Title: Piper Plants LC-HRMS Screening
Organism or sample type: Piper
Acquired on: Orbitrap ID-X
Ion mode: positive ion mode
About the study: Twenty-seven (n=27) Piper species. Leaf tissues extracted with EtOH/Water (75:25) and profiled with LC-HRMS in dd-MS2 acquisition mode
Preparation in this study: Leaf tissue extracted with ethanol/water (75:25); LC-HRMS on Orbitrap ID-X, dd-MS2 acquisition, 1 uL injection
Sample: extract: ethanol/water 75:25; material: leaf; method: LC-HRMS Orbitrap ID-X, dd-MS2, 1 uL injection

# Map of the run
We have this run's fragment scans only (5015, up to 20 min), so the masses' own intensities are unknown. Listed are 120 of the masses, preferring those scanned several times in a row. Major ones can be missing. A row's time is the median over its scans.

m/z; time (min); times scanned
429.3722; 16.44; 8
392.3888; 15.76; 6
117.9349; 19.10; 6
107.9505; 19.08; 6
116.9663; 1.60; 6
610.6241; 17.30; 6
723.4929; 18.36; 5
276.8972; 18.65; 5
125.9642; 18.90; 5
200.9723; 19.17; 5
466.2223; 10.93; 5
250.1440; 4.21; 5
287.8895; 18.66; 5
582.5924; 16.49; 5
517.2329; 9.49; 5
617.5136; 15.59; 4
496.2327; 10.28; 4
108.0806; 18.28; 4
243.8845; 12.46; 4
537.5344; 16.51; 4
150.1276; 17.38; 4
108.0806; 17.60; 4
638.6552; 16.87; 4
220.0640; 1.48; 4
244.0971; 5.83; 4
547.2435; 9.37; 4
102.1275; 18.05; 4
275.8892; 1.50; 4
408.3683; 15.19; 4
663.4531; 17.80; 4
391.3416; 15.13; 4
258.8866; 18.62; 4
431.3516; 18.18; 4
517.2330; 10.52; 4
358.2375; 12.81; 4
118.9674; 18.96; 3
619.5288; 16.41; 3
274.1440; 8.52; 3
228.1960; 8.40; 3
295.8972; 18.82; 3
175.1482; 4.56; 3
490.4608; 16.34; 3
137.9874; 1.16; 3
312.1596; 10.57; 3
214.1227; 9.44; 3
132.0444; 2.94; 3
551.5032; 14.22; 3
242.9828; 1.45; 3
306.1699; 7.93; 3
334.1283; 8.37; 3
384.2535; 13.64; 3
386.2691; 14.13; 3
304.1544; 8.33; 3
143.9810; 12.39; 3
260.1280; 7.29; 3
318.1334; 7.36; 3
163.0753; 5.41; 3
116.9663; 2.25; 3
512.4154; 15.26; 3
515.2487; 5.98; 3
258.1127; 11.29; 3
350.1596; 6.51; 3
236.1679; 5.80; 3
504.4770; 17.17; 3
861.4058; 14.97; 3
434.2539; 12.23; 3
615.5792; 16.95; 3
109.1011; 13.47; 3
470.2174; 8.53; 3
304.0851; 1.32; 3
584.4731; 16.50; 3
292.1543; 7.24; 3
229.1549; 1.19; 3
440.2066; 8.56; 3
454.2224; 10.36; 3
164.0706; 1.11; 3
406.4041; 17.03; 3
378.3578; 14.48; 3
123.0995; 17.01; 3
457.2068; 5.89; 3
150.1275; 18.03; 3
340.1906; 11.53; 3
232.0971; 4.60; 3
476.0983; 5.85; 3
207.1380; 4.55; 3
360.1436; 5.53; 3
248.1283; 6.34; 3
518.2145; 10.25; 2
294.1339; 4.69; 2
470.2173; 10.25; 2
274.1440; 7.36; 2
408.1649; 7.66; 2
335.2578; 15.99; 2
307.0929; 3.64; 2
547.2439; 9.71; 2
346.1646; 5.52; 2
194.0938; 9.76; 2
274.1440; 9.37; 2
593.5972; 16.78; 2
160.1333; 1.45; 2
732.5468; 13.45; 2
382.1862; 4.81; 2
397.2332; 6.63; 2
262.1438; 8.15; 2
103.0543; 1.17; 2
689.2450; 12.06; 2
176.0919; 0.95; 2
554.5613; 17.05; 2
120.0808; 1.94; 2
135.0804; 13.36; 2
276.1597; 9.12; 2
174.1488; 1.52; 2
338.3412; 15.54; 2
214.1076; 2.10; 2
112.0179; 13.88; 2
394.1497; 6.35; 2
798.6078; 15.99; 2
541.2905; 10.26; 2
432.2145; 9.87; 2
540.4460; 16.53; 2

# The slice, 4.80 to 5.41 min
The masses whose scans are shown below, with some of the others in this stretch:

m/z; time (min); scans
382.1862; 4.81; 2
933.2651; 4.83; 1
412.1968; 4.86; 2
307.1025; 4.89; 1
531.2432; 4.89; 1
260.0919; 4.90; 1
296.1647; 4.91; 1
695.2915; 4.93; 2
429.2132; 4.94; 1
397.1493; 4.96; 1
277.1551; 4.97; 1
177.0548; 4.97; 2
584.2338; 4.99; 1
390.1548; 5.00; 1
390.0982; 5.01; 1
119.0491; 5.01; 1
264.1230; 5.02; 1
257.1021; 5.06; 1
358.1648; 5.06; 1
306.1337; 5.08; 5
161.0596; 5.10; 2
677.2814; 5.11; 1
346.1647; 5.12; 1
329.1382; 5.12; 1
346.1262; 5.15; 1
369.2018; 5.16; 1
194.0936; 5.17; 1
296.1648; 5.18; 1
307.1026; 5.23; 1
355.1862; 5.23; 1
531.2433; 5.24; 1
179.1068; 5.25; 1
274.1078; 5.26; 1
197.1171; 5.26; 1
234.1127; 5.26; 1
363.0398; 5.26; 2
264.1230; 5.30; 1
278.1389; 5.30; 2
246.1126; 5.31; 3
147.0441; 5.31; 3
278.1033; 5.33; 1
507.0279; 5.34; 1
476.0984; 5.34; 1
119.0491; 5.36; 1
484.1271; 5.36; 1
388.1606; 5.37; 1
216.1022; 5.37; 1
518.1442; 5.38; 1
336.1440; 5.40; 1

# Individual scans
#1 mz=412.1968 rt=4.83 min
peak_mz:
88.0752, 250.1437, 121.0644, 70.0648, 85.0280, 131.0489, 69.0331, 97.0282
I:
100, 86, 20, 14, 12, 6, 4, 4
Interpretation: C20H30NO8+; most likely C20H29NO8 as [M+H]+. No structure assigned. Estimated probability 0.95.
Assigned peaks: 69.0331 C4H5O+ | 70.0648 C4H8N+ | 85.0280 C4H5O2+ | 88.0752 C4H10NO+ | 121.0644 C8H9O+ | 131.0489 C9H7O+ | 250.1437 C14H20NO3+

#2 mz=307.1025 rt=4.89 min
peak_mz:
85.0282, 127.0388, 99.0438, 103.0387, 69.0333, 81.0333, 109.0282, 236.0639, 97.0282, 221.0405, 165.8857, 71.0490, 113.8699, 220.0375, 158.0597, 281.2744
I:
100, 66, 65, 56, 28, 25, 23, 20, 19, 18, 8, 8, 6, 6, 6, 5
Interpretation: Composition C12H19O9+; not identified further. Estimated probability 1.00.
Assigned peaks: 69.0333 C4H5O+ | 71.0490 C4H7O+ | 81.0333 C5H5O+ | 85.0282 C4H5O2+ | 97.0282 C5H5O2+ | 99.0438 C5H7O2+ | 103.0387 C4H7O3+ | 109.0282 C6H5O2+ | 127.0388 C6H7O3+

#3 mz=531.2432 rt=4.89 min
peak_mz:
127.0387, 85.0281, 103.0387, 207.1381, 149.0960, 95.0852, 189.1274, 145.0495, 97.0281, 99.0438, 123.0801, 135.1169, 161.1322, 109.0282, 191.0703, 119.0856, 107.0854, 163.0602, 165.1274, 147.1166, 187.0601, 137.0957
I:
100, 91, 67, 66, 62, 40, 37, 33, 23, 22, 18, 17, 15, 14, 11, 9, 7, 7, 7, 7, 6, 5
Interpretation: Composition C25H39O12+; not identified further. Estimated probability 0.99.
Assigned peaks: 85.0281 C4H5O2+ | 95.0852 C7H11+ | 97.0281 C5H5O2+ | 99.0438 C5H7O2+ | 103.0387 C4H7O3+ | 107.0854 C8H11+ | 109.0282 C6H5O2+ | 119.0856 C9H11+ | 123.0801 C8H11O+ | 127.0387 C6H7O3+ | 135.1169 C10H15+ | 137.0957 C9H13O+ | 145.0495 C6H9O4+ | 147.1166 C11H15+ | 149.0960 C10H13O+ | 161.1322 C12H17+ | 163.0602 C6H11O5+ | 165.1274 C11H17O+ | 187.0601 C8H11O5+ | 189.1274 C13H17O+ | 191.0703 C11H11O3+ | 207.1381 C13H19O2+

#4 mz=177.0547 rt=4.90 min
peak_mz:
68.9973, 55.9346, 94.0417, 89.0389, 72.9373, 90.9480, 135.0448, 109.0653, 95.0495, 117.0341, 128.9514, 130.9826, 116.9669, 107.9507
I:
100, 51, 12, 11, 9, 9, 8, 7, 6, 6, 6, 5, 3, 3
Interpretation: C10H9O3+; most likely C10H8O3 as [M+H]+. No structure assigned. Estimated probability 0.82.
Assigned peaks: 68.9973 C3HO2+ | 89.0389 C7H5+ | 94.0417 C6H6O+• | 95.0495 C6H7O+ | 117.0341 C8H5O+ | 135.0448 C8H7O2+

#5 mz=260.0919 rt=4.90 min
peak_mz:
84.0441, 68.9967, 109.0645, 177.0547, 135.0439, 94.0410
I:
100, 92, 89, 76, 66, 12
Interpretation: C14H14NO4+; most likely C14H13NO4 as [M+H]+. No structure assigned. Estimated probability 0.94.
Assigned peaks: 68.9967 C3HO2+ | 84.0441 C4H6NO+ | 94.0410 C6H6O+• | 109.0645 C7H9O+ | 135.0439 C8H7O2+ | 177.0547 C10H9O3+

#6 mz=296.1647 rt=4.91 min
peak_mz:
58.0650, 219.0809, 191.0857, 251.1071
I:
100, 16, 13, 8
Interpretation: C19H22NO2+; most likely C19H22NO2 as [M]+. No structure assigned. Estimated probability 0.98. Likely class: Aporphines.
Structure candidates for C19H22NO2 [M]+, most likely first: COc1ccc2c(c1O)-c1cccc3c1C(C2)[N+](C)(C)CC3 (14%) | COc1cc2c3c(c1O)-c1ccccc1CC3[N+](C)(C)CC2 (in silico) (12%) | Annonamine, COc1c(O)cc2c3c1-c1ccccc1CC3[N+](C)(C)CC2 (8%) | not listed (66%)
Assigned peaks: 58.0650 C3H8N+ | 191.0857 C15H11+ | 219.0809 C16H11O+ | 251.1071 C17H15O2+

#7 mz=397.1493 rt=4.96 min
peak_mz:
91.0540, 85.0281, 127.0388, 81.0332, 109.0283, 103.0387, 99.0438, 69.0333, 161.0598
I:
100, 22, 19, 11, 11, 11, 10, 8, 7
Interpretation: Composition C19H25O9+; not identified further. Estimated probability 0.99.
Assigned peaks: 69.0333 C4H5O+ | 81.0332 C5H5O+ | 85.0281 C4H5O2+ | 91.0540 C7H7+ | 99.0438 C5H7O2+ | 103.0387 C4H7O3+ | 109.0283 C6H5O2+ | 127.0388 C6H7O3+ | 161.0598 C10H9O2+

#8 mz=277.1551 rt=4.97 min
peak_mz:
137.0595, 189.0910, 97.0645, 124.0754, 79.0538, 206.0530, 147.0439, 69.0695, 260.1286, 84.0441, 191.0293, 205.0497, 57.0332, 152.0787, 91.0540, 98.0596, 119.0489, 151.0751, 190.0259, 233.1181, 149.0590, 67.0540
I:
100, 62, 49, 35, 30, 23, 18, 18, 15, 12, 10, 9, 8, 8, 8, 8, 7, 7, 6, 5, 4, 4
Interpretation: Best ion formula, uncertain: C15H21N2O3+. Estimated probability 0.63.
Assigned peaks: 57.0332 C3H5O+ | 67.0540 C5H7+ | 69.0695 C5H9+ | 79.0538 C6H7+ | 84.0441 C4H6NO+ | 91.0540 C7H7+ | 97.0645 C6H9O+ | 98.0596 C5H8NO+ | 119.0489 C8H7O+ | 124.0754 C7H10NO+ | 137.0595 C8H9O2+ | 147.0439 C9H7O2+ | 149.0590 C9H9O2+ | 151.0751 C9H11O2+ | 189.0910 C12H13O2+ | 260.1286 C15H18NO3+

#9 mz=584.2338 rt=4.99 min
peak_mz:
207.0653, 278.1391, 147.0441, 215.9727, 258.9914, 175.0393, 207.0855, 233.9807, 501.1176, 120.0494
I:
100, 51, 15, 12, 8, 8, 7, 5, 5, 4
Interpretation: Composition C27H38NO13+; not identified further. Estimated probability 0.94.
Assigned peaks: 147.0441 C9H7O2+ | 175.0393 C10H7O3+ | 207.0653 C11H11O4+ | 207.0855 C8H15O6+ | 278.1391 C15H20NO4+

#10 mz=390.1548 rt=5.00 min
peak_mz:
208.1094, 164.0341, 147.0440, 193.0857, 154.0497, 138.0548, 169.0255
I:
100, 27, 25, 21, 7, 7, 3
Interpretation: Composition C20H24NO7+; not identified further. Estimated probability 0.95.
Assigned peaks: 138.0548 C7H8NO2+ | 147.0440 C9H7O2+ | 154.0497 C7H8NO3+ | 164.0341 C8H6NO3+ | 193.0857 C11H13O3+ | 208.1094 C12H16O3+•

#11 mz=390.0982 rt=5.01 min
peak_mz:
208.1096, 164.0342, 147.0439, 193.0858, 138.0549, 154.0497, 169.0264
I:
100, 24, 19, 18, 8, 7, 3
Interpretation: Small ions: 154.0497 C7H8NO3+, 138.0549 C7H8NO2+. Formula: undetermined. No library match.

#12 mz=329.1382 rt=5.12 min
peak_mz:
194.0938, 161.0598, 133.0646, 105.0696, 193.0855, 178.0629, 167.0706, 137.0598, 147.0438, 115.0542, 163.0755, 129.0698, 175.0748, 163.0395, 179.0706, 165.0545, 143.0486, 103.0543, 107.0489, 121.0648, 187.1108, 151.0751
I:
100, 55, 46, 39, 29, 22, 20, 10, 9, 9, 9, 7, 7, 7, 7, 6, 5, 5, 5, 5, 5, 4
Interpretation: Composition C19H21O5+; not identified further. Estimated probability 1.00.
Assigned peaks: 103.0543 C8H7+ | 105.0696 C8H9+ | 107.0489 C7H7O+ | 115.0542 C9H7+ | 121.0648 C8H9O+ | 129.0698 C10H9+ | 133.0646 C9H9O+ | 137.0598 C8H9O2+ | 143.0486 C10H7O+ | 147.0438 C9H7O2+ | 151.0751 C9H11O2+ | 161.0598 C10H9O2+ | 163.0395 C9H7O3+ | 163.0755 C10H11O2+ | 165.0545 C9H9O3+ | 167.0706 C9H11O3+ | 175.0748 C11H11O2+ | 178.0629 C10H10O3+• | 179.0706 C10H11O3+ | 187.1108 C13H15O+ | 193.0855 C11H13O3+ | 194.0938 C11H14O3+•

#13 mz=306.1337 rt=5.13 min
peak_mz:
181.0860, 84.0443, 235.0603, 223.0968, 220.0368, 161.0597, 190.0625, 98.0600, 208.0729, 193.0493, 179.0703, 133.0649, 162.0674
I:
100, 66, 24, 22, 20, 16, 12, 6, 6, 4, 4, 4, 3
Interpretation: C16H20NO5+; most likely C16H19NO5 as [M+H]+. No structure assigned. Estimated probability 0.96.
Structure candidates for C16H19NO5 [M+H]+, most likely first: 1-[3-(3,4,5-trimethoxyphenyl)propanoyl]-2H-pyrrol-5-one, COc1cc(CCC(=O)N2CC=CC2=O)cc(OC)c1OC (19%) | not listed (81%)
Assigned peaks: 84.0443 C4H6NO+ | 98.0600 C5H8NO+ | 133.0649 C9H9O+ | 161.0597 C10H9O2+ | 179.0703 C10H11O3+ | 181.0860 C10H13O3+ | 190.0625 C11H10O3+• | 193.0493 C10H9O4+ | 220.0368 C11H8O5+• | 223.0968 C12H15O4+ | 235.0603 C12H11O5+

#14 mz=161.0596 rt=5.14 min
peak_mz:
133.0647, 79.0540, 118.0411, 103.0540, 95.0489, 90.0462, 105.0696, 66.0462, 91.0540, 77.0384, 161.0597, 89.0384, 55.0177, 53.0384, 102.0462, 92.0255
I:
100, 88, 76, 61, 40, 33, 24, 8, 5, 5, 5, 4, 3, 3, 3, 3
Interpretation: Composition C10H9O2+; not identified further. Estimated probability 0.99.
Assigned peaks: 77.0384 C6H5+ | 79.0540 C6H7+ | 90.0462 C7H6+• | 91.0540 C7H7+ | 95.0489 C6H7O+ | 103.0540 C8H7+ | 105.0696 C8H9+ | 118.0411 C8H6O+• | 133.0647 C9H9O+ | 161.0597 C10H9O2+ precursor

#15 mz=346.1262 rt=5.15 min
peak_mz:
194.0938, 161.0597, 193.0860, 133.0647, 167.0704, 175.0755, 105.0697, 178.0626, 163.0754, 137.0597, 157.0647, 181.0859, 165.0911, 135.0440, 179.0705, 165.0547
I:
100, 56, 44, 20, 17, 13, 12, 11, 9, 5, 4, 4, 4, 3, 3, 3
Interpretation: Best ion formula, uncertain: C16H21NNaO6+. Another ion of the same compound would help confirm this. Estimated probability 0.78.
Assigned peaks: 105.0697 C8H9+ | 133.0647 C9H9O+ | 137.0597 C8H9O2+ | 157.0647 C11H9O+ | 161.0597 C10H9O2+ | 163.0754 C10H11O2+ | 167.0704 C9H11O3+ | 175.0755 C11H11O2+ | 178.0626 C11H9NNa+ | 193.0860 C11H13O3+ | 194.0938 C12H13NNa+

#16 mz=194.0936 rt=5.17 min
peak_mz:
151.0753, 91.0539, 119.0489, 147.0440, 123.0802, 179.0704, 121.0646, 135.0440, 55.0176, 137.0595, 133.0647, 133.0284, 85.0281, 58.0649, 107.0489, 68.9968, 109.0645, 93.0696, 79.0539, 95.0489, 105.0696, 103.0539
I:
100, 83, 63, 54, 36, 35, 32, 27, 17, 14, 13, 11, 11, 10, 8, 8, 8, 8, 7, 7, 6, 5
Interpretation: The ion is best explained as C11H14O3+.
Assigned peaks: 55.0176 C3H3O+ | 68.9968 C3HO2+ | 79.0539 C6H7+ | 85.0281 C4H5O2+ | 91.0539 C7H7+ | 93.0696 C7H9+ | 95.0489 C6H7O+ | 103.0539 C8H7+ | 105.0696 C8H9+ | 107.0489 C7H7O+ | 109.0645 C7H9O+ | 119.0489 C8H7O+ | 121.0646 C8H9O+ | 123.0802 C8H11O+ | 133.0284 C8H5O2+ | 133.0647 C9H9O+ | 135.0440 C8H7O2+ | 137.0595 C8H9O2+ | 147.0440 C9H7O2+ | 151.0753 C9H11O2+ | 179.0704 C10H11O3+

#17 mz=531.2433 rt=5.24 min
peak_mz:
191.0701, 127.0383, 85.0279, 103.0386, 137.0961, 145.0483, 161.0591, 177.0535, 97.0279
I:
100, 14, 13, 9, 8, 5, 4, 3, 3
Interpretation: Composition C25H39O12+; not identified further. A better scan would help confirm this. Estimated probability 0.90.
Assigned peaks: 85.0279 C4H5O2+ | 103.0386 C4H7O3+ | 127.0383 C6H7O3+ | 137.0961 C9H13O+ | 145.0483 C6H9O4+ | 161.0591 C10H9O2+ | 191.0701 C11H11O3+

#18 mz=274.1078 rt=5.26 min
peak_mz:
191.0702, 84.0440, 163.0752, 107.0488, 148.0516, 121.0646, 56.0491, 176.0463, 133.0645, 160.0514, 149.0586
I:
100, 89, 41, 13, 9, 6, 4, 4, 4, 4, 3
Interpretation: C15H16NO4+; most likely C15H15NO4 as [M+H]+. No structure assigned. Estimated probability 0.71.
Assigned peaks: 56.0491 C3H6N+ | 84.0440 C4H6NO+ | 107.0488 C7H7O+ | 121.0646 C8H9O+ | 163.0752 C10H11O2+ | 191.0702 C11H11O3+

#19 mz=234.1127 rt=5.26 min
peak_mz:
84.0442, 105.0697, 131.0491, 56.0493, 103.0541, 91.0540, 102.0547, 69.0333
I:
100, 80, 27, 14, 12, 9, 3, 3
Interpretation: C13H16NO3+; most likely C13H15NO3 as [M+H]+. No structure assigned. Estimated probability 0.71.
Assigned peaks: 56.0493 C3H6N+ | 84.0442 C4H6NO+ | 91.0540 C7H7+ | 103.0541 C8H7+ | 105.0697 C8H9+ | 131.0491 C9H7O+

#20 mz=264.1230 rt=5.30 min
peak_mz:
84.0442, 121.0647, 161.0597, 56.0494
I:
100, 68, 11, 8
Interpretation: Composition C14H18NO4+; not identified further. Estimated probability 1.00.
Assigned peaks: 56.0494 C3H6N+ | 84.0442 C4H6NO+ | 121.0647 C8H9O+ | 161.0597 C10H9O2+

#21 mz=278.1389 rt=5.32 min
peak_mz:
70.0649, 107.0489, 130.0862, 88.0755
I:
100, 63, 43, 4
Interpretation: Composition C15H20NO4+; not identified further. Estimated probability 1.00.
Assigned peaks: 70.0649 C4H8N+ | 88.0755 C4H10NO+ | 107.0489 C7H7O+ | 130.0862 C6H12NO2+

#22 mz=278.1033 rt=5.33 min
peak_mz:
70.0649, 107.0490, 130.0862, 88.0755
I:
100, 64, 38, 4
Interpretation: Best ion formula, uncertain: C14H16NO5+. A better scan would help confirm this. Estimated probability 0.75.
Assigned peaks: 70.0649 C4H8N+ | 88.0755 C4H10NO+ | 107.0490 C7H7O+ | 130.0862 C6H12NO2+

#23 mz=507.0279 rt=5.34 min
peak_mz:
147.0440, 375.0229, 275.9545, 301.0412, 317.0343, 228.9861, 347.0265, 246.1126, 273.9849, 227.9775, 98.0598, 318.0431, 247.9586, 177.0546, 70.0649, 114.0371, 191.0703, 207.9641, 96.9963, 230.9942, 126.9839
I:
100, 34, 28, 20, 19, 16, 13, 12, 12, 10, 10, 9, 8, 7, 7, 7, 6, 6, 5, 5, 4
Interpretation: Small ions: 98.0598 C5H8NO+, 70.0649 C4H8N+. Formula: undetermined. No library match.

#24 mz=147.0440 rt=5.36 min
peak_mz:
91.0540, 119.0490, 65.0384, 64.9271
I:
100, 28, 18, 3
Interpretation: Composition C9H7O2+; not identified further. Estimated probability 1.00.
Assigned peaks: 65.0384 C5H5+ | 91.0540 C7H7+ | 119.0490 C8H7O+

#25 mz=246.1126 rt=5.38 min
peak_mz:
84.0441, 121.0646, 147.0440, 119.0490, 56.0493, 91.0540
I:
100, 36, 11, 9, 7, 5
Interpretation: Composition C14H16NO3+; not identified further. Estimated probability 1.00.
Assigned peaks: 56.0493 C3H6N+ | 84.0441 C4H6NO+ | 91.0540 C7H7+ | 119.0490 C8H7O+ | 121.0646 C8H9O+ | 147.0440 C9H7O2+

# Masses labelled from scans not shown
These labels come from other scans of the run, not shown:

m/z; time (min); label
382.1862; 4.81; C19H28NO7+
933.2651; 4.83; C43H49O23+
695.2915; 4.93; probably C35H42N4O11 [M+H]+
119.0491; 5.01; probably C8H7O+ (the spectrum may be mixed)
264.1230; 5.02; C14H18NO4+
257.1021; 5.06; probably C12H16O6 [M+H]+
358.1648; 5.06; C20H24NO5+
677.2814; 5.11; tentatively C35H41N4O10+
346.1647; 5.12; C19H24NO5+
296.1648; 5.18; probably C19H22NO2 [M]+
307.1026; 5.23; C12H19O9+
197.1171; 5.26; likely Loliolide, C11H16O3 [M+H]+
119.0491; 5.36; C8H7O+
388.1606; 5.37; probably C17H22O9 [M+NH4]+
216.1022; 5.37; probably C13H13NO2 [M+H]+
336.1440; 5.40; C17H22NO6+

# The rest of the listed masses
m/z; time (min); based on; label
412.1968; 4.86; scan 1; probably C20H29NO8 [M+H]+
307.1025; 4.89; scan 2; C12H19O9+
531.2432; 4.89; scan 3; C25H39O12+
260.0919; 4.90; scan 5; probably C14H13NO4 [M+H]+
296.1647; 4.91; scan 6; probably C19H22NO2 [M]+
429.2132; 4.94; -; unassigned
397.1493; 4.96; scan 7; C19H25O9+
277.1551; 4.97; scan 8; tentatively C15H21N2O3+
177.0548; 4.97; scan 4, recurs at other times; probably C10H8O3 [M+H]+ (perhaps background, or a peak's tail)
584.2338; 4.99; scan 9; C27H38NO13+
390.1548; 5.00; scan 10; C20H24NO7+
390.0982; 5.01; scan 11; unassigned
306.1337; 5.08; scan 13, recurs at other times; probably C16H19NO5 [M+H]+ (perhaps background, or a peak's tail)
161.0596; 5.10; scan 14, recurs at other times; C10H9O2+ (perhaps background, or a peak's tail)
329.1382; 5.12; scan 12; C19H21O5+
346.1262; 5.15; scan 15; tentatively C16H21NNaO6+
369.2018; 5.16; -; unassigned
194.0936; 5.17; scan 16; C11H14O3+
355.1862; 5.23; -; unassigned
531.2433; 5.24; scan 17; probably C25H39O12+
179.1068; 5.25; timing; probably [M+H-H2O]+ of the molecule that gives 197.1171 (likely Loliolide)
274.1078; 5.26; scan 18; probably C15H15NO4 [M+H]+
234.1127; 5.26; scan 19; probably C13H15NO3 [M+H]+
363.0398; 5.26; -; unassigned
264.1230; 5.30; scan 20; C14H18NO4+
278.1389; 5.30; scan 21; C15H20NO4+
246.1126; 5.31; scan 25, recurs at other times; C14H16NO3+ (perhaps background, or a peak's tail)
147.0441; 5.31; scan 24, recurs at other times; C9H7O2+ (perhaps background, or a peak's tail)
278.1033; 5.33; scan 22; tentatively C14H16NO5+
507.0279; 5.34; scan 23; unassigned
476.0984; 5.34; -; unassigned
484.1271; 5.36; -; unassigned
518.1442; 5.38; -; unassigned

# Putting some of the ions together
- At 5.26 min, 2 masses probably come from one molecule, likely Loliolide (C11H16O3): 197.1171 [M+H]+ and 179.1068 [M+H-H2O]+.